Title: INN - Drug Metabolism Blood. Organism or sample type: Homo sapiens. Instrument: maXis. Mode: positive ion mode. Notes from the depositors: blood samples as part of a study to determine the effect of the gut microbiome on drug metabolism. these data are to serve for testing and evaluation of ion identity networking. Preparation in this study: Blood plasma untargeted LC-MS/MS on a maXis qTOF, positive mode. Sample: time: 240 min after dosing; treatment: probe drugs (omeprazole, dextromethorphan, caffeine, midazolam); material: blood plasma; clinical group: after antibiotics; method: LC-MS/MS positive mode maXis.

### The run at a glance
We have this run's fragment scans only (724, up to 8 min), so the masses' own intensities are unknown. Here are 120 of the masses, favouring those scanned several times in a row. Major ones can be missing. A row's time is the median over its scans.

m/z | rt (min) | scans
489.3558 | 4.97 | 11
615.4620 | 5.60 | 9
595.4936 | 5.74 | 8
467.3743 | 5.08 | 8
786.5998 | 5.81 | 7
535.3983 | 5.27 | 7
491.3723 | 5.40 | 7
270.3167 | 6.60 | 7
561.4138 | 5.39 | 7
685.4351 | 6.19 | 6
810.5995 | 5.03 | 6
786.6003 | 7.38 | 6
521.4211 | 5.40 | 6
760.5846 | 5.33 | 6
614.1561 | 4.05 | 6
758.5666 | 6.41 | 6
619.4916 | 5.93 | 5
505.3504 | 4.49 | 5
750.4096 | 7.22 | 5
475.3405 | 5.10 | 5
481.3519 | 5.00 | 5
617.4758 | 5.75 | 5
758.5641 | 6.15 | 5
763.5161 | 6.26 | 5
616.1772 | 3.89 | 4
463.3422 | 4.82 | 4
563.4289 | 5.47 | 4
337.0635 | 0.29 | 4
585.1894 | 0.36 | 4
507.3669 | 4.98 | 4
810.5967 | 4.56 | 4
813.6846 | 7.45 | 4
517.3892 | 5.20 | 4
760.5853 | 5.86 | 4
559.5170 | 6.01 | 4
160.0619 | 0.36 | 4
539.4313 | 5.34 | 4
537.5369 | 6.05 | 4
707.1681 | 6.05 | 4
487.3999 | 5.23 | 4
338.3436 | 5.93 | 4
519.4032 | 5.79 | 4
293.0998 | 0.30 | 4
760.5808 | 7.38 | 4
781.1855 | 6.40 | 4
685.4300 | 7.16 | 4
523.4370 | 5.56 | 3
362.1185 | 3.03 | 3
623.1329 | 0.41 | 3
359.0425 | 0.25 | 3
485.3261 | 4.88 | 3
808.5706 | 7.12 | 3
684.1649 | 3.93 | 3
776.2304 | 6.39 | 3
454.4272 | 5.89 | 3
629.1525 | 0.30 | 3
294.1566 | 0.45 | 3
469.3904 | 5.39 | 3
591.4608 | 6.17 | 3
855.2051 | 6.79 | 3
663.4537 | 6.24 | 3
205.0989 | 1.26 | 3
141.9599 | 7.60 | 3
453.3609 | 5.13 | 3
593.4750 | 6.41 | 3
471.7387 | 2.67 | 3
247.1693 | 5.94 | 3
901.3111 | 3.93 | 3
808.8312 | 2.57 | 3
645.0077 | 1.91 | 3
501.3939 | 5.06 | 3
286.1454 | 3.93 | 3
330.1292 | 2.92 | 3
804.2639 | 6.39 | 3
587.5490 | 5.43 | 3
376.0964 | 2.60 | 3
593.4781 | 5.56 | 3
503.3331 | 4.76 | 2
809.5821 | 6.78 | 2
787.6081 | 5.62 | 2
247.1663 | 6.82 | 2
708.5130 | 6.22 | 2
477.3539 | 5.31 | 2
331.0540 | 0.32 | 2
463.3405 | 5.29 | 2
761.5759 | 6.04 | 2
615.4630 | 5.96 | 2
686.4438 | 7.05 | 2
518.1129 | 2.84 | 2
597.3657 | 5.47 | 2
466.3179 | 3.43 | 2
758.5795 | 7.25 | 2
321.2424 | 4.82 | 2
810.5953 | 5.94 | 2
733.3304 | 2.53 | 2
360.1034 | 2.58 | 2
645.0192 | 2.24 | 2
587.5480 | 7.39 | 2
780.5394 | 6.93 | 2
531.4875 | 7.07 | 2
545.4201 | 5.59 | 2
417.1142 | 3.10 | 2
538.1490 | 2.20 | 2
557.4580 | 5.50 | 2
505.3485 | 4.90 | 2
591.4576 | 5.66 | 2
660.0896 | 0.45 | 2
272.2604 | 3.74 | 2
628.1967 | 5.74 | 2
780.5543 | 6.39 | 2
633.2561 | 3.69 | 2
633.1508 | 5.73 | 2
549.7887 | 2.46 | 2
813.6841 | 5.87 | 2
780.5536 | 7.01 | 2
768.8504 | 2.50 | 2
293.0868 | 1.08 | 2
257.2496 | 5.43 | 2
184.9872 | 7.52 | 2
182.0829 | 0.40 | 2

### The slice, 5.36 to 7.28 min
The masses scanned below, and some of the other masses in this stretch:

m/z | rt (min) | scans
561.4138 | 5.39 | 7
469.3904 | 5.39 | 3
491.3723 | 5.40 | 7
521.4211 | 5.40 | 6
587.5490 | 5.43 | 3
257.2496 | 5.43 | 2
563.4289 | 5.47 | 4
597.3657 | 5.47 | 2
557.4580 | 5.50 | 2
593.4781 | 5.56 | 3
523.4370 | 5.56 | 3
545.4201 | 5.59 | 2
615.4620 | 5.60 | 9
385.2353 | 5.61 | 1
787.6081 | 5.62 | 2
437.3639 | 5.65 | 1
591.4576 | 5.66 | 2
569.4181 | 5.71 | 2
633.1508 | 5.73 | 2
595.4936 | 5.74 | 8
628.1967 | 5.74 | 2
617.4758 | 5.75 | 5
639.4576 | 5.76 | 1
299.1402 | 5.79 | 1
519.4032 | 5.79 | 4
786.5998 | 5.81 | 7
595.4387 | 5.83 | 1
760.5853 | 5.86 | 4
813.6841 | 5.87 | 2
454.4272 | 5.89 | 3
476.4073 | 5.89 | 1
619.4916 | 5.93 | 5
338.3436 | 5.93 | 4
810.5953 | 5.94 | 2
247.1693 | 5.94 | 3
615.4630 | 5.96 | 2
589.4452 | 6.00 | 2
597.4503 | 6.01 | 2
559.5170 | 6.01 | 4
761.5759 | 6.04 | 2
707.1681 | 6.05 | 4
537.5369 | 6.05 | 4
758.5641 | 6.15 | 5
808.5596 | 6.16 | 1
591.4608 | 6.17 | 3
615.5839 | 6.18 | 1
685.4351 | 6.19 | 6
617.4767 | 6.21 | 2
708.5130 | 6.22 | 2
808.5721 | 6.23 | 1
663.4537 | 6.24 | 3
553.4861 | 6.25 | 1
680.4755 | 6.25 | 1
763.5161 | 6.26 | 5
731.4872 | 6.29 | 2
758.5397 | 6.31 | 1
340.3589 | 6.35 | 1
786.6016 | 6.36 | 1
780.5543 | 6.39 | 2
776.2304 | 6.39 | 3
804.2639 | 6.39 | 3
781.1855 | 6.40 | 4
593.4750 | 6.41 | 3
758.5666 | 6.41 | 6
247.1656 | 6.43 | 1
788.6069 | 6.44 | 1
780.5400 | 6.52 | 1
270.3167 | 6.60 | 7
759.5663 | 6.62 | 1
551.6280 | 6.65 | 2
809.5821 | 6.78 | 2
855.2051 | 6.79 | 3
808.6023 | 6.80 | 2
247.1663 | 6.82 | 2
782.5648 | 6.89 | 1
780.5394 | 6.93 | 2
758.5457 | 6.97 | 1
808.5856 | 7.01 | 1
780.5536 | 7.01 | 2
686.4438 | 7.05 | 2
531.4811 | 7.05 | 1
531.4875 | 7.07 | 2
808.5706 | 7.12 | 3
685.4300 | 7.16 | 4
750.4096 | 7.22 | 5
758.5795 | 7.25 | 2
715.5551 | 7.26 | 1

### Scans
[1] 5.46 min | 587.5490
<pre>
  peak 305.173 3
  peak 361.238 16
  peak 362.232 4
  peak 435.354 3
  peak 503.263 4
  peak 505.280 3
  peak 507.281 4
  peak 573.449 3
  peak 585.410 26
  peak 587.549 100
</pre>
The ion is C36H72N2NaO2+. This ion alone may not settle the call.

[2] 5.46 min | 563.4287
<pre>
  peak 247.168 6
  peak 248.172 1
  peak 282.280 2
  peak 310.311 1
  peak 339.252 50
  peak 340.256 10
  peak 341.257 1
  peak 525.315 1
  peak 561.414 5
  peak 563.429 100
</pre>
Tentative composition C32H60NaO6+.

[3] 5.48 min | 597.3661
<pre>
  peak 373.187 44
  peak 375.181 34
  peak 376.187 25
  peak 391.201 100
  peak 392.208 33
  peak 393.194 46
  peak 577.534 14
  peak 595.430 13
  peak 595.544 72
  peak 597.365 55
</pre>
Tentative composition C33H49N4O6+. The call may need more than this one scan.
Candidates for C33H48N4O6 [M+H]+, with the chance of each:
Stercobilinogen, CCC1C(=O)NC(Cc2[nH]c(Cc3[nH]c(CC4NC(=O)C(C)C4CC)c(C)c3CCC(=O)O)c(CCC(=O)O)c2C)C1C: 37%
not listed: 63%
Peak formulas, by exact mass:
373.187 C19H25N4O4+
375.181 C21H27O6+
392.208 C21H30NO6+
393.194 C22H25N4O3+
597.365 precursor

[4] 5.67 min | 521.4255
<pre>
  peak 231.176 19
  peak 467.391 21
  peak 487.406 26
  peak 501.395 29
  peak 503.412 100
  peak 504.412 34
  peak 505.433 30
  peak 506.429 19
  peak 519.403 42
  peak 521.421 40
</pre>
Neutral losses: H2O to 503.412, 3 H2O to 467.391. Ranked ion formulas (unconfirmed): C32H57O5+ 0.46. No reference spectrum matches.

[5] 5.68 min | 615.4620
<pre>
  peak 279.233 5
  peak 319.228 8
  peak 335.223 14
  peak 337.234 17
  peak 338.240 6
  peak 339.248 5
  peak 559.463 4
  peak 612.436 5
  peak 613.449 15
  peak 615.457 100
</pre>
Tentative composition C38H63O6+. A better scan would help confirm this.

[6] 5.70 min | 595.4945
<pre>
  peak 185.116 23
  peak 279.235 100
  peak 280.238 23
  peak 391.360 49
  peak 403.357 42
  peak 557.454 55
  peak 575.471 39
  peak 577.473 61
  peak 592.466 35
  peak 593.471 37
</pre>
Tentative composition C36H67O6+. A better scan would help confirm this.

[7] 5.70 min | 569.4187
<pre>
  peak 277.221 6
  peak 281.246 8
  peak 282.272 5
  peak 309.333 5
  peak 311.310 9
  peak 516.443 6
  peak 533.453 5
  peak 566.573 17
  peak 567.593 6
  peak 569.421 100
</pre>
Tentative composition C34H58NaO5+. This ion alone may not settle the call.

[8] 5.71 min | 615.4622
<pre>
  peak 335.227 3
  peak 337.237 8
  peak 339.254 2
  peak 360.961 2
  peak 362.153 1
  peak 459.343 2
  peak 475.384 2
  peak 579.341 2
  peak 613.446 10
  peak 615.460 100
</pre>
Tentative composition C36H64NaO6+. A better scan would help confirm this.

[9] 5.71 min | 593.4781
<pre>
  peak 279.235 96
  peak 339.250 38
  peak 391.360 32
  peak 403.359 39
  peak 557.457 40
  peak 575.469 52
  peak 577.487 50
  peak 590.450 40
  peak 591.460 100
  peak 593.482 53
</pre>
The ion is C36H65O6+.
Peak formulas, by exact mass:
279.235 C18H31O2+
339.250 C20H35O4+
391.360 C26H47O2+
403.359 C27H47O2+
557.457 C36H61O4+
575.469 C36H63O5+
593.482 precursor

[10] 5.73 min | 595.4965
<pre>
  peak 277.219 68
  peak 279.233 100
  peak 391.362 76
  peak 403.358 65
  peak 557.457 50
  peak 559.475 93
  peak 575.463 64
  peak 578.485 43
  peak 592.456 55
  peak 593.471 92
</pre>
C36H67O6+; most likely C36H66O6 as [M+H]+. No structure assigned. A better scan would help confirm this.
Candidates for C36H66O6 [M+H]+, with the chance of each:
CCCCCCC(O)CC=CCCCCCCC(C(=O)O)C(=CCCCCCCCCO)CCCCCCCC(=O)O: 5%
CCCCCCC1C=CC(CCCCCCCC(=O)O)C(C(O)C(O)CCCCCCCC(=O)O)C1CCCCCC (in silico): 5%
CCCCCCC(O)CC=CCCCCCCC(C(=O)O)C(=CCC(O)CCCCCC)CCCCCCCC(=O)O: 4%
CCCCCCCC1C(CCCCC)C=CC(CCCCCCCCC(=O)OO)C1CCCCCCCCC(=O)OO: 3%
not listed: 83%
Peak formulas, by exact mass:
277.219 C18H29O2+
279.233 C18H31O2+
391.362 C26H47O2+
403.358 C27H47O2+
559.475 C36H63O4+

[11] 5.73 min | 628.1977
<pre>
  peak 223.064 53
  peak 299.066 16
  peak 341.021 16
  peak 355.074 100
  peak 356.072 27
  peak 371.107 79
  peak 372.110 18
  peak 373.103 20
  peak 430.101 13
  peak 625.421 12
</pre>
Likely siloxane background ion. A better scan would help confirm this.

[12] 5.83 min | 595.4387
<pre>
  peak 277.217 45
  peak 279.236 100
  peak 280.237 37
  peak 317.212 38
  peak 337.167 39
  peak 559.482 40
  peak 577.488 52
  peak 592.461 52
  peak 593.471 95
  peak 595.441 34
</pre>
No formula scored well. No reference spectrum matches.

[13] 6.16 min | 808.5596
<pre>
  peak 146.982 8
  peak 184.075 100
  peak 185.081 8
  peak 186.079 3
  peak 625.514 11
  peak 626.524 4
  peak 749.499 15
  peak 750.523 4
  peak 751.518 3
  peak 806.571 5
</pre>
Tentative composition C45H79NO9P+.
Peak formulas, by exact mass:
185.081 C9H13O4+

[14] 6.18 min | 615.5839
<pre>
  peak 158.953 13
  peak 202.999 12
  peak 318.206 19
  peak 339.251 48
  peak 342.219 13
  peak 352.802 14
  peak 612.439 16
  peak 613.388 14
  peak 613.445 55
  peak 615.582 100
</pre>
Tentative composition C38H76N2NaO2+. This ion alone may not settle the call. Much of the strong signal is not assigned to this ion.

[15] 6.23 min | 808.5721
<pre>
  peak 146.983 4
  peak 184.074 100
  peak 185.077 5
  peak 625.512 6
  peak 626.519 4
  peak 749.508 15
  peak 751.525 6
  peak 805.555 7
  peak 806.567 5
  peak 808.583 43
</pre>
C42H83NO11P+; most likely C42H82NO11P as [M+H]+. No structure assigned. Likely class: Glycerophospholipids.
Peak formulas, by exact mass:
146.983 C4H4O4P+

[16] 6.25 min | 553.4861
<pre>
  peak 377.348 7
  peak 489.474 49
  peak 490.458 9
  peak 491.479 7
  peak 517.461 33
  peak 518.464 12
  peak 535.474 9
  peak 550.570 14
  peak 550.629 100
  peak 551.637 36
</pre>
Neutral losses: 2 H2O to 517.461, CH2O2 + H2O to 489.474. No formula scored well. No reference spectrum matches.

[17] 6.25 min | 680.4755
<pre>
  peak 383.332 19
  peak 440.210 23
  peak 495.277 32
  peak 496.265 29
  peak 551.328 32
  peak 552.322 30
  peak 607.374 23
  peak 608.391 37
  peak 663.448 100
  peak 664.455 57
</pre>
Tentative composition C42H67NO4P+. A better scan would help confirm this.
Peak formulas, by exact mass:
383.332 C27H43O+
496.265 C29H39NO4P+
551.328 C34H48O4P+
552.322 C33H47NO4P+
608.391 C37H55NO4P+
663.448 C42H64O4P+
664.455 C41H63NO4P+

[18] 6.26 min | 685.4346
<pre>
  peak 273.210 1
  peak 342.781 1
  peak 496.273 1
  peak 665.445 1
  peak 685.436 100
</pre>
The ion is C42H63NaO4P+. This ion alone may not settle the call.

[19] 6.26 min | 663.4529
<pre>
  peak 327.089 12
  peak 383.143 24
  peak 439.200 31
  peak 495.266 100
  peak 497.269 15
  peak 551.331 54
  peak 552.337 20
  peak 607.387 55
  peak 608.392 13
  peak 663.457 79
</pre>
Formula C42H63O4P, ion [M+H]+. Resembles Tris(2,4-di-tert-butylphenyl)phosphate (CC(C)(C)c1ccc(OP(=O)(Oc2ccc(C(C)(C)C)cc2C(C)(C)C)Oc2ccc(C(C)(C)C)cc2C(C)(C)C)c(C(C)(C)C)c1) but not peak for peak; possibly an isomer.
Peak formulas, by exact mass:
383.143 C22H24O4P+
439.200 C26H32O4P+
495.266 C30H40O4P+
551.331 C34H48O4P+
607.387 C38H56O4P+
663.457 precursor

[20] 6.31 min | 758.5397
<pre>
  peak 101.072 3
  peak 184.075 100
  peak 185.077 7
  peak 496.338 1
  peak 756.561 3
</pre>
Tentative composition C41H77NO9P+.

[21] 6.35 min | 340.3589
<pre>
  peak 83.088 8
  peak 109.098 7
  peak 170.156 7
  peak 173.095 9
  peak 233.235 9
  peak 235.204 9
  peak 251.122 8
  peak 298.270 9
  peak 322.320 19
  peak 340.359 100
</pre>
Tentative composition C22H46NO+. A better scan would help confirm this.

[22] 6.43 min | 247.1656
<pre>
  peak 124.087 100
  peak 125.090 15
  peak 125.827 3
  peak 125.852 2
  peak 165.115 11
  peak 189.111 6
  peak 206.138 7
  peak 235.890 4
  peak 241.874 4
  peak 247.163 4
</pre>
Tentative composition C12H19N6+. A better scan would help confirm this.
Peak formulas, by exact mass:
124.087 C6H10N3+
165.115 C8H13N4+
189.111 C10H13N4+
206.138 C10H16N5+

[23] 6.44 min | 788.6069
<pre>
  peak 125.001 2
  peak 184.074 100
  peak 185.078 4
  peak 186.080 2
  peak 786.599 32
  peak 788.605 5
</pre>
Tentative composition C44H85NO8P+. The selected precursor is its M+2 isotope peak.

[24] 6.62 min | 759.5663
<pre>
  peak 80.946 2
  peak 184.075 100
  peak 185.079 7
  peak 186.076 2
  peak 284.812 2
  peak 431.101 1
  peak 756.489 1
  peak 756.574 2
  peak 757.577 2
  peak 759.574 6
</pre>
Ranked ion formulas (unconfirmed): C41H80N2O8P+ 0.09. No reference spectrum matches.

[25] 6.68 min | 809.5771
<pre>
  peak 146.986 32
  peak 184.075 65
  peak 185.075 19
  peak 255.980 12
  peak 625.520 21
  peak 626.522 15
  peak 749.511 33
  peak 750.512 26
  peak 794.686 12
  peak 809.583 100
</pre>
Tentative composition C43H83N2NaO8P+. This ion alone may not settle the call.
Peak formulas, by exact mass:
146.986 C4H4O4P+
749.511 C41H75NaO8P+
750.512 C40H74NNaO8P+
809.583 precursor

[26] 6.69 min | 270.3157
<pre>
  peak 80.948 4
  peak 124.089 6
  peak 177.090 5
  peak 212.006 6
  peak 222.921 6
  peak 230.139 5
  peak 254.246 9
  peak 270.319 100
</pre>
Tentative composition C18H40N+.

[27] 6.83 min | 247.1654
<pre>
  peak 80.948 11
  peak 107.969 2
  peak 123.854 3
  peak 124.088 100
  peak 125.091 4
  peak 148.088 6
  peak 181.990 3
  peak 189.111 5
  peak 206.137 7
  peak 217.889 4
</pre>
Tentative composition C12H19N6+. A better scan would help confirm this.
Peak formulas, by exact mass:
124.088 C6H10N3+
148.088 C8H10N3+

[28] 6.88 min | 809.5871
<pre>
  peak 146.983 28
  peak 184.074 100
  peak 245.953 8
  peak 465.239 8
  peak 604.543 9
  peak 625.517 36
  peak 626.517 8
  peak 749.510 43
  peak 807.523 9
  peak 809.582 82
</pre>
Tentative composition C45H82N2O8P+.
Peak formulas, by exact mass:
146.983 C4H4O4P+
749.510 C43H74O8P+
809.582 precursor

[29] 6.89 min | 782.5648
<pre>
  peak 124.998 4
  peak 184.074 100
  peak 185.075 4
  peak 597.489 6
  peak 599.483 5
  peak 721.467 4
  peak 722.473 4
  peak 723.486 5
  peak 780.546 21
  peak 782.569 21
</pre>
Tentative composition C44H81NO8P+. Likely class: Glycerophospholipids.
Peak formulas, by exact mass:
124.998 C2H6O4P+
782.569 precursor

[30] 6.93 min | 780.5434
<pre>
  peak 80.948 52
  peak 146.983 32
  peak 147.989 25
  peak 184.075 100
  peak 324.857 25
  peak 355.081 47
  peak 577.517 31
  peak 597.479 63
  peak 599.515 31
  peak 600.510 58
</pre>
Tentative composition C42H80NNaO8P+. This ion alone may not settle the call.

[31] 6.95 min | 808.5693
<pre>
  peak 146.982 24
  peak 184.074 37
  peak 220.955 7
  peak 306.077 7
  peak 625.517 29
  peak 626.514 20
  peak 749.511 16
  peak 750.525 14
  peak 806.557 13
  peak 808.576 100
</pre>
Tentative composition C42H83NO11P+.

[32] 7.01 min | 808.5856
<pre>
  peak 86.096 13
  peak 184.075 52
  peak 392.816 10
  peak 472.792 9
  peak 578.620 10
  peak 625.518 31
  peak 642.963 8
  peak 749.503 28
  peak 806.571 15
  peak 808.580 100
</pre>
C46H83NO8P+; most likely C46H84NO9P as [M+H-H2O]+. No structure assigned.

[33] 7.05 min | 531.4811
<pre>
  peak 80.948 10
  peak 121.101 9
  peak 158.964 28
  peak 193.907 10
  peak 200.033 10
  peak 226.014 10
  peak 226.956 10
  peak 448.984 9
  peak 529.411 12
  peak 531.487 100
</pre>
The ion is C32H64N2NaO2+. This ion alone may not settle the call.

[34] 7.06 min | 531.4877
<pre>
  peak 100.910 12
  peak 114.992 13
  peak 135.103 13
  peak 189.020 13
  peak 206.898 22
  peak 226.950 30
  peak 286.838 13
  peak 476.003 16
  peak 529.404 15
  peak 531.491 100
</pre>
The ion is C32H64N2NaO2+. This ion alone may not settle the call. Much of the strong signal is not assigned to this ion.

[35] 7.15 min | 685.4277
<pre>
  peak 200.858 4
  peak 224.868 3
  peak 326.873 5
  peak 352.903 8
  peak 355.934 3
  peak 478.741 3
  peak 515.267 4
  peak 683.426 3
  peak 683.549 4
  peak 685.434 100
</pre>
Likely siloxane background ion. A better scan would help confirm this.

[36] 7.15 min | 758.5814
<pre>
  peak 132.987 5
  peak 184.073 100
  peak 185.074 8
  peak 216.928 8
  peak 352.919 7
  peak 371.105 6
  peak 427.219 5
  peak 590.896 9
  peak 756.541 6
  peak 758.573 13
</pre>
Tentatively the lipid SM 36:4;O3 (C41H77N2O7P, [M+NH4]+).

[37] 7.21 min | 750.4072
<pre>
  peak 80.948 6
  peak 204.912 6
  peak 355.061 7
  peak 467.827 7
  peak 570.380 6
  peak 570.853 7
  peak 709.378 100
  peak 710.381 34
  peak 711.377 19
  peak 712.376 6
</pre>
Ranked ion formulas (unconfirmed): C39H60NO13+ 0.18. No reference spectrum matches.

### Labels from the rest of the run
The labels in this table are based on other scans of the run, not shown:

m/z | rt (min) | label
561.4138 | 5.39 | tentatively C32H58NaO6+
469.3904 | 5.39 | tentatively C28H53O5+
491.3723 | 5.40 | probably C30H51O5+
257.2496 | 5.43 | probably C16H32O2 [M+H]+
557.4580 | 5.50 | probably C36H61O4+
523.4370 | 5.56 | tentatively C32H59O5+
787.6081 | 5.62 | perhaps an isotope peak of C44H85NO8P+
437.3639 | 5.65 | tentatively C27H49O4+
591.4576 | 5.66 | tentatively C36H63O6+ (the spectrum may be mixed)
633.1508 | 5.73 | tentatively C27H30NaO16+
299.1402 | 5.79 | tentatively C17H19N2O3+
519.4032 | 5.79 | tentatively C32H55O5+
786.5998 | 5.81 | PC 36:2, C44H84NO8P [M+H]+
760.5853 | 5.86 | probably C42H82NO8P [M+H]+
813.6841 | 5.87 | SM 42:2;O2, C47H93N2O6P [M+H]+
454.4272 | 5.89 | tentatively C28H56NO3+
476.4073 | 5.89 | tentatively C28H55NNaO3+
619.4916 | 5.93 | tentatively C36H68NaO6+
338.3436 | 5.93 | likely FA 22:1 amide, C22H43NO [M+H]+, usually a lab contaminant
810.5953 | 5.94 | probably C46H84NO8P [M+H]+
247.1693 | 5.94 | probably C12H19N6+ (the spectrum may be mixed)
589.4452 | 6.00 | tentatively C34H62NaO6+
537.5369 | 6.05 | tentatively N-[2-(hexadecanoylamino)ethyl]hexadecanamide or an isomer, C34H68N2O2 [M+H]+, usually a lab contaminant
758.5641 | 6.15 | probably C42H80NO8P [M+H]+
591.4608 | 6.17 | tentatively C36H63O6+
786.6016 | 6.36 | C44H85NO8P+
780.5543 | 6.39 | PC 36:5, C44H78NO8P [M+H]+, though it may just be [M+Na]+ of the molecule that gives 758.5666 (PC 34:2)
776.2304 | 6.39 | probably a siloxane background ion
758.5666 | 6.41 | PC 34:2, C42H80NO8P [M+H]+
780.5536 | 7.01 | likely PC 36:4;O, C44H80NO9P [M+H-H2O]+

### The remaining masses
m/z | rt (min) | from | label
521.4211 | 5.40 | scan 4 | unassigned
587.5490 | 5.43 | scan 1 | probably C36H72N2NaO2+
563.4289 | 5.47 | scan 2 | tentatively C32H60NaO6+
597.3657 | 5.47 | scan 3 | tentatively C33H49N4O6+
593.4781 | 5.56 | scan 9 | C36H65O6+
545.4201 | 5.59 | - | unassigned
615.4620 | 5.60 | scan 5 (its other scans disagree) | tentatively C38H63O6+
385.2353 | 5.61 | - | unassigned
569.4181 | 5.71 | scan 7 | tentatively C34H58NaO5+
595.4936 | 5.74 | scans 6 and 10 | probably C36H66O6 [M+H]+
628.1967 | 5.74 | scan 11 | probably a siloxane background ion
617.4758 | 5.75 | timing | probably [M+Na]+ of the molecule that gives 595.4936 (C36H66O6)
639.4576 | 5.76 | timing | probably [M+2Na-H]+ of the molecule that gives 595.4936 (C36H66O6)
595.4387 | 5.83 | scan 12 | unassigned
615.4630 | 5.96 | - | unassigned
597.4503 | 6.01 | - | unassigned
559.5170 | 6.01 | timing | probably [M+Na]+ of the molecule that gives 537.5369 (tentatively N-[2-(hexadecanoylamino)ethyl]hexadecanamide or an isomer), usually a lab contaminant
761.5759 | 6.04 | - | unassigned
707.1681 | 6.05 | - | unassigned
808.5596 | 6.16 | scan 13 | tentatively C45H79NO9P+
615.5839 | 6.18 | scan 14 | tentatively C38H76N2NaO2+ (the spectrum may be mixed)
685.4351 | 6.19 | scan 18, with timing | probably [M+Na]+ of the molecule that gives 663.4537 (tentatively Tris(2,4-di-tert-butylphenyl)phosphate or an isomer), usually a lab contaminant
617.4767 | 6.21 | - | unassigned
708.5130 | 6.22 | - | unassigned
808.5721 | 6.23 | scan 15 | probably C42H82NO11P [M+H]+
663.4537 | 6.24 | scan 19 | tentatively Tris(2,4-di-tert-butylphenyl)phosphate or an isomer, C42H63O4P [M+H]+, usually a lab contaminant
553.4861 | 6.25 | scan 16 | unassigned
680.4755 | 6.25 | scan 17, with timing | probably [M+NH4]+ of the molecule that gives 663.4537 (tentatively Tris(2,4-di-tert-butylphenyl)phosphate or an isomer), usually a lab contaminant
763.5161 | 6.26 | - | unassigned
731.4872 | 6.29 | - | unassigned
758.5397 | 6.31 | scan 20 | tentatively C41H77NO9P+
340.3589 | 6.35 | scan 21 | tentatively C22H46NO+
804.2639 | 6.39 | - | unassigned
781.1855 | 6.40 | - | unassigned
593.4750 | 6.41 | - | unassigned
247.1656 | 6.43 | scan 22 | tentatively C12H19N6+
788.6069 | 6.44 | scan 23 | perhaps an isotope peak of C44H85NO8P+
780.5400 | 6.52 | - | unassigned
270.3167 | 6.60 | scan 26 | tentatively C18H40N+
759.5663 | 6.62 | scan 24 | unassigned
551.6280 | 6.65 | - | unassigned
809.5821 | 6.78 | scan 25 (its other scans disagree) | tentatively C43H83N2NaO8P+
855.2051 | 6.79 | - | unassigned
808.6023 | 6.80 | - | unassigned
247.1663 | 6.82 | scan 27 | tentatively C12H19N6+
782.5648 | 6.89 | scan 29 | tentatively C44H81NO8P+
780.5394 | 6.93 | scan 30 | tentatively C42H80NNaO8P+
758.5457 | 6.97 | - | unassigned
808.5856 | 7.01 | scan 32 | probably C46H84NO9P [M+H-H2O]+
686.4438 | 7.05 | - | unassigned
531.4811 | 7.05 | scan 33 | probably C32H64N2NaO2+
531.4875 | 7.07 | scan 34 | probably C32H64N2NaO2+ (the spectrum may be mixed)
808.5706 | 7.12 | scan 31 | tentatively C42H83NO11P+
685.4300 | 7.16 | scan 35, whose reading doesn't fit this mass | unassigned
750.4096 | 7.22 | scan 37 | unassigned
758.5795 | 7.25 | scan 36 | tentatively SM 36:4;O3, C41H77N2O7P [M+NH4]+
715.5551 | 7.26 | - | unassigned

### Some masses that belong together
- At 5.74 min, 3 masses probably come from one molecule, C36H66O6: 595.4936 [M+H]+, 617.4758 [M+Na]+ and 639.4576 [M+2Na-H]+.
- At 6.05 min, 2 masses probably come from one molecule, tentatively N-[2-(hexadecanoylamino)ethyl]hexadecanamide or an isomer (C34H68N2O2), usually a lab contaminant: 537.5369 [M+H]+ and 559.5170 [M+Na]+.
- At 6.24 min, 3 masses probably come from one molecule, tentatively Tris(2,4-di-tert-butylphenyl)phosphate or an isomer (C42H63O4P), usually a lab contaminant: 663.4537 [M+H]+, 685.4351 [M+Na]+ and 680.4755 [M+NH4]+.